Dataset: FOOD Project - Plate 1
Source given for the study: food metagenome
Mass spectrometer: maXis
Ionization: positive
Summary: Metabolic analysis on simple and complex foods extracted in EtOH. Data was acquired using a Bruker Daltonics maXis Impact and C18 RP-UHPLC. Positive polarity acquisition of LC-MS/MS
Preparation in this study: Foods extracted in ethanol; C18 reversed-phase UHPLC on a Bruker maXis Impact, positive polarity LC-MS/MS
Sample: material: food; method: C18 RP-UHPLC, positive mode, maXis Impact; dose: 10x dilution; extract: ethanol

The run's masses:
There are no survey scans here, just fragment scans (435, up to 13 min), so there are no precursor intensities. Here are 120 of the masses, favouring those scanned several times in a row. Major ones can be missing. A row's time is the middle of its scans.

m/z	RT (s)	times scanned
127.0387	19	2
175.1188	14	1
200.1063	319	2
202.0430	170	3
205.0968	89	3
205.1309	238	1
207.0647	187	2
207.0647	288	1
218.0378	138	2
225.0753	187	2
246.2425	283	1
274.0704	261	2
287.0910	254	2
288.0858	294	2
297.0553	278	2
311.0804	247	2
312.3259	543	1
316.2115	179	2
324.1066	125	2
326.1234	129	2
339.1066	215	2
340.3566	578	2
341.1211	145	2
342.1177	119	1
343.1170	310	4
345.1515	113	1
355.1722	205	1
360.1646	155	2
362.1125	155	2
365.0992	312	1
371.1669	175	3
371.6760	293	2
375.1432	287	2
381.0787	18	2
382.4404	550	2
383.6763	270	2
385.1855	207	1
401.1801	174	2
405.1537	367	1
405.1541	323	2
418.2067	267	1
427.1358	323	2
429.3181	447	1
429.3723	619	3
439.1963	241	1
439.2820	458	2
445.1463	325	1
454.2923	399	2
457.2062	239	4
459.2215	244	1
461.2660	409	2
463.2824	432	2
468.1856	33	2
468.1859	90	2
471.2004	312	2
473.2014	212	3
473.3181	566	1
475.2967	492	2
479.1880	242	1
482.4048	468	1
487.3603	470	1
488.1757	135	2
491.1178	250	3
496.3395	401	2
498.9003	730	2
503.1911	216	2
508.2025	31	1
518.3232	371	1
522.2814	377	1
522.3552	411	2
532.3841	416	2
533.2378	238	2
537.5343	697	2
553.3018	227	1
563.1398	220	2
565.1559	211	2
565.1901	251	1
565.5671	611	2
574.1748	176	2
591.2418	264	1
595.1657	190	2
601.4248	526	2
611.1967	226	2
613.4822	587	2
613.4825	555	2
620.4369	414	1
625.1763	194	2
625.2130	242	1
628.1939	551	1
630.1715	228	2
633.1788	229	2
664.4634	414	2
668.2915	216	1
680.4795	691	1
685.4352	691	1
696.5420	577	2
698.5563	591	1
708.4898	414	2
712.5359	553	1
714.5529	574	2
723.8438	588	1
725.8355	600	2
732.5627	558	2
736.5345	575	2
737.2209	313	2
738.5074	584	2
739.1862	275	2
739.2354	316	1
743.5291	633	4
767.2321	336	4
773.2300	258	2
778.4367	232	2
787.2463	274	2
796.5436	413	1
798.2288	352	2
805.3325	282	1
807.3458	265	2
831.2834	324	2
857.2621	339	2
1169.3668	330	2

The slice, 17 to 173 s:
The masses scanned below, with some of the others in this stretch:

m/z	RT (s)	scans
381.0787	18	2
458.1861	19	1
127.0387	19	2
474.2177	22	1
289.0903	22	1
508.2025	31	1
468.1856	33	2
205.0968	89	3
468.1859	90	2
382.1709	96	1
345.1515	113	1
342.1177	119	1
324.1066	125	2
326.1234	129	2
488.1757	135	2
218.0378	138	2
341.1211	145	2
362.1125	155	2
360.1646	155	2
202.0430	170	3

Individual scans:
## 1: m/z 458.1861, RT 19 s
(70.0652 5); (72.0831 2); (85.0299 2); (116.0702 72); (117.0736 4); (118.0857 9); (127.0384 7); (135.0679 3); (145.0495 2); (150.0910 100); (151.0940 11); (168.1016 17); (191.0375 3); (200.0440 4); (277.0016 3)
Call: Small ions: 150.0910 C9H12NO+, 118.0857 C5H12NO2+, 116.0702 C5H10NO2+.

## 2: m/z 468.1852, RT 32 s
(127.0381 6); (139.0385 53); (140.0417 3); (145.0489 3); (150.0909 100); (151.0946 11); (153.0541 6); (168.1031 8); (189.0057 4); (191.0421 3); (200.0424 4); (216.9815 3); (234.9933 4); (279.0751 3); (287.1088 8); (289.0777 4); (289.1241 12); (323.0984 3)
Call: Small ions: 153.0541 C8H9O3+, 150.0909 C9H12NO+, 139.0385 C7H7O3+.

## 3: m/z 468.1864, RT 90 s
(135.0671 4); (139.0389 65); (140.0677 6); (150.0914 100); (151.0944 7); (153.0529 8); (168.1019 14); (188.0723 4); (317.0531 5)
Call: Small ions: 168.1019 C9H14NO2+, 150.0914 C9H12NO+, 139.0389 C7H7O3+.

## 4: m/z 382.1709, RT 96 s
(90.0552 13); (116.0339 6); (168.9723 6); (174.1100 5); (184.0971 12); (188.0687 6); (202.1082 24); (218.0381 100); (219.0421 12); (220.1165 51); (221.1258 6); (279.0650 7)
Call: Neutral losses: C6H12O6 to 202.1082. Small ions: 116.0339 C4H6NO3+, 90.0552 C3H8NO2+.

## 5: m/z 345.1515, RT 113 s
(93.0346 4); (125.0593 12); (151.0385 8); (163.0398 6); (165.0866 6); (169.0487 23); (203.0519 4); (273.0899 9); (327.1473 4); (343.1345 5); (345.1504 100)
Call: Ion formula probably C14H26NaO8+.
Fragment ions: 345.1504 C14H26NaO8+ precursor | 203.0519 C6H12NaO6+ loss of C8H14O2 | 169.0487 C8H9O4+ | 163.0398 C9H7O3+ | 151.0385 C8H7O3+ | 125.0593 C7H9O2+

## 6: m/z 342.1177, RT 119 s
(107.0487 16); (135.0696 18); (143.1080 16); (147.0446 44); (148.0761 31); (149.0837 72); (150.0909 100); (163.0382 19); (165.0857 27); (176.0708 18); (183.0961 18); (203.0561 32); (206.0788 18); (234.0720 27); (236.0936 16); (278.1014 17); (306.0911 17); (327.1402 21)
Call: Ion formula probably C15H20NO8+.
Fragment ions: 278.1014 C14H16NO5+ loss of CH2O2 + H2O | 176.0708 C10H10NO2+ loss of C5H10O6 | 163.0382 C9H7O3+ loss of C6H13NO5 | 150.0909 C9H12NO+ loss of C6H8O7 | 149.0837 C9H11NO+• | 148.0761 C9H10NO+ loss of C6H10O7 | 147.0446 C9H7O2+ loss of C6H13NO6 | 107.0487 C7H7O+
Chance of each structure for C15H19NO8 [M+H]+: 13% CN(CC(O)c1cccc(O)c1)C(=O)CC(O)(CC(=O)O)C(=O)O | 5% CN(CC(O)c1cccc(O)c1)C(=O)C(O)(CC(=O)O)CC(=O)O | 82% not listed

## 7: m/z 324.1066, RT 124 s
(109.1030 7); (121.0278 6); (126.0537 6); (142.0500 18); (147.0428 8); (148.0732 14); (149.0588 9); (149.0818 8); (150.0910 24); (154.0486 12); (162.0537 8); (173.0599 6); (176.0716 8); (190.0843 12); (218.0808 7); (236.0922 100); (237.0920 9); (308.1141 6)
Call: The ion is C15H18NO7+.
Fragment ions: 236.0922 C12H14NO4+ loss of C3H4O3 | 218.0808 C12H12NO3+ loss of C3H6O4 | 173.0599 C11H9O2+ loss of C4H9NO5 | 150.0910 C9H12NO+ loss of C6H6O6 | 149.0588 C9H9O2+ loss of C6H9NO5 | 142.0500 C6H8NO3+ loss of C9H10O4 | 121.0278 C7H5O2+

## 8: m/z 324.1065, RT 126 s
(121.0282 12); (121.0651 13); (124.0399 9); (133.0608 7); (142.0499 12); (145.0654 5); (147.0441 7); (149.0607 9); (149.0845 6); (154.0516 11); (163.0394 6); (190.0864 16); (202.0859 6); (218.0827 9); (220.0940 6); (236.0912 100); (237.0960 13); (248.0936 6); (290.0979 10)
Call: Ion formula probably C15H18NO7+. A better scan would help confirm this.
Fragment ions: 236.0912 C12H14NO4+ loss of C3H4O3 | 202.0859 C12H12NO2+ loss of C3H6O5 | 190.0864 C11H12NO2+ loss of C4H6O5 | 163.0394 C9H7O3+ loss of C6H11NO4 | 147.0441 C9H7O2+ loss of C6H11NO5 | 145.0654 C10H9O+ loss of C5H9NO6 | 142.0499 C6H8NO3+ loss of C9H10O4 | 124.0399 C6H6NO2+ | 121.0651 C8H9O+ | 121.0282 C7H5O2+

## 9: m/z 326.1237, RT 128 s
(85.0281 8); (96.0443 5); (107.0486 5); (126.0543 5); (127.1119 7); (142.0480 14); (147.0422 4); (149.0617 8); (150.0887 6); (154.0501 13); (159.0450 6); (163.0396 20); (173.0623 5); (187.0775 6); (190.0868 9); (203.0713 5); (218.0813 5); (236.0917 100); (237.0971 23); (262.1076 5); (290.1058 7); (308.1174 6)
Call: The ion is C15H20NO7+.
Fragment ions: 262.1076 C14H16NO4+ loss of CH2O2 + H2O | 236.0917 C12H14NO4+ loss of C3H6O3 | 218.0813 C12H12NO3+ loss of C3H8O4 | 190.0868 C11H12NO2+ loss of C4H8O5 | 163.0396 C9H7O3+ loss of C6H13NO4 | 154.0501 C7H8NO3+ loss of C8H12O4 | 127.1119 C8H15O+ loss of C7H5NO6 | 126.0543 C6H8NO2+ | 107.0486 C7H7O+ | 96.0443 C5H6NO+ | 85.0281 C4H5O2+

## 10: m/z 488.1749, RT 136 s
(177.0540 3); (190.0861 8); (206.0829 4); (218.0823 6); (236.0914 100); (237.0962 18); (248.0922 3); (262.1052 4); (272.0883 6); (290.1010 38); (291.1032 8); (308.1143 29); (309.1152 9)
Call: Ion C21H30NO12+, likely [M+H]+ of C21H29NO12; structure open.
Fragment ions: 290.1010 C15H16NO5+ loss of C6H14O7 | 236.0914 C12H14NO4+ | 190.0861 C11H12NO2+

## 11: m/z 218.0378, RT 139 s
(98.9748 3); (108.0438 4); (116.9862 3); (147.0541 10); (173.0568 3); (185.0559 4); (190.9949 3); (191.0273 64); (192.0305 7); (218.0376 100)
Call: 5-Hydroxythiabendazole, C10H7N3OS, [M+H]+, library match (level 2). SMILES Oc1ccc2nc(-c3cscn3)[nH]c2c1. Class: Organoheterocyclic compounds / Benzimidazoles.
Fragment ions: 218.0376 C10H8N3OS+ precursor | 191.0273 C9H7N2OS+ loss of HCN | 108.0438 C6H6NO+ loss of C4H2N2S

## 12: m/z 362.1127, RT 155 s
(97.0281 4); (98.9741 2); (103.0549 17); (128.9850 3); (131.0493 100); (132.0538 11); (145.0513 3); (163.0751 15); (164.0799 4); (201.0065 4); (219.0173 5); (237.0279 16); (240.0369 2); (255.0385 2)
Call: Candidate ion formulas, none certain: C16H22NNaO5P+, score 0.09.

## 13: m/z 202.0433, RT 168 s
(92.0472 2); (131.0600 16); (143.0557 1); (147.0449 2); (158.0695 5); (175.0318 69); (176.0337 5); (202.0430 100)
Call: Thiabendazole, C10H7N3S, [M+H]+, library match (level 2). SMILES s1cnc(-c2nc3ccccc3[nH]2)c1. Class: Organoheterocyclic compounds > Benzimidazoles.
Fragment ions: 202.0430 C10H8N3S+ precursor | 175.0318 C9H7N2S+ loss of HCN | 131.0600 C8H7N2+ loss of C2HNS

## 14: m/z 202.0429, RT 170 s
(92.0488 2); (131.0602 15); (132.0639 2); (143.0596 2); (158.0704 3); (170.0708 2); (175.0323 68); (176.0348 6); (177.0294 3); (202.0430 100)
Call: Neutral formula C10H7N3S ([M+H]+); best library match Thiabendazole, SMILES c1ccc2[nH]c(-c3cscn3)nc2c1. Belongs to Organoheterocyclic compounds > Benzimidazoles.
Fragment ions: 202.0430 C10H8N3S+ precursor | 175.0323 C9H7N2S+ loss of HCN | 170.0708 C10H8N3+ loss of S | 158.0704 C9H8N3+ loss of CS | 143.0596 C9H7N2+ loss of CHNS | 131.0602 C8H7N2+ loss of C2HNS | 92.0488 C6H6N+ loss of C4H2N2S

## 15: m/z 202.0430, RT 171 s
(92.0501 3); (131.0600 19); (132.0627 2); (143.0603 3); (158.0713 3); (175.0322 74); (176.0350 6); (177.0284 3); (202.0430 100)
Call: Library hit: Thiabendazole; C10H7N3S; [M+H]+; [nH]1c(-c2cscn2)nc2ccccc12. Compound class: Organoheterocyclic compounds > Benzimidazoles.
Fragment ions: 202.0430 C10H8N3S+ precursor | 175.0322 C9H7N2S+ loss of HCN | 158.0713 C9H8N3+ loss of CS | 143.0603 C9H7N2+ loss of CHNS | 131.0600 C8H7N2+ loss of C2HNS | 92.0501 C6H6N+ loss of C4H2N2S

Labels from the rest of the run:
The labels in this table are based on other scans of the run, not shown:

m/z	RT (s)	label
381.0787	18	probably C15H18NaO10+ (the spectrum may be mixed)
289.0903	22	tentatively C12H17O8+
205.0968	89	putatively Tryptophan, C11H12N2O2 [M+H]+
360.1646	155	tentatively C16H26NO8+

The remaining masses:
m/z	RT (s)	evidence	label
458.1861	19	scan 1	not assigned
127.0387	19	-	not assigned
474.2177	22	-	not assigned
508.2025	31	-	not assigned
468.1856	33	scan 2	not assigned
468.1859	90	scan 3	not assigned
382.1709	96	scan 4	not assigned
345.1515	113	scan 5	tentatively C14H26NaO8+
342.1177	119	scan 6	tentatively C15H20NO8+
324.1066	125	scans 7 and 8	C15H18NO7+
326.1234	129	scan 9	C15H20NO7+
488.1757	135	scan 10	probably C21H29NO12 [M+H]+
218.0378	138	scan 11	putatively 5-Hydroxythiabendazole, C10H7N3OS [M+H]+
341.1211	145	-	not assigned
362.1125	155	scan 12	not assigned
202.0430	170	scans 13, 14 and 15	putatively Thiabendazole, C10H7N3S [M+H]+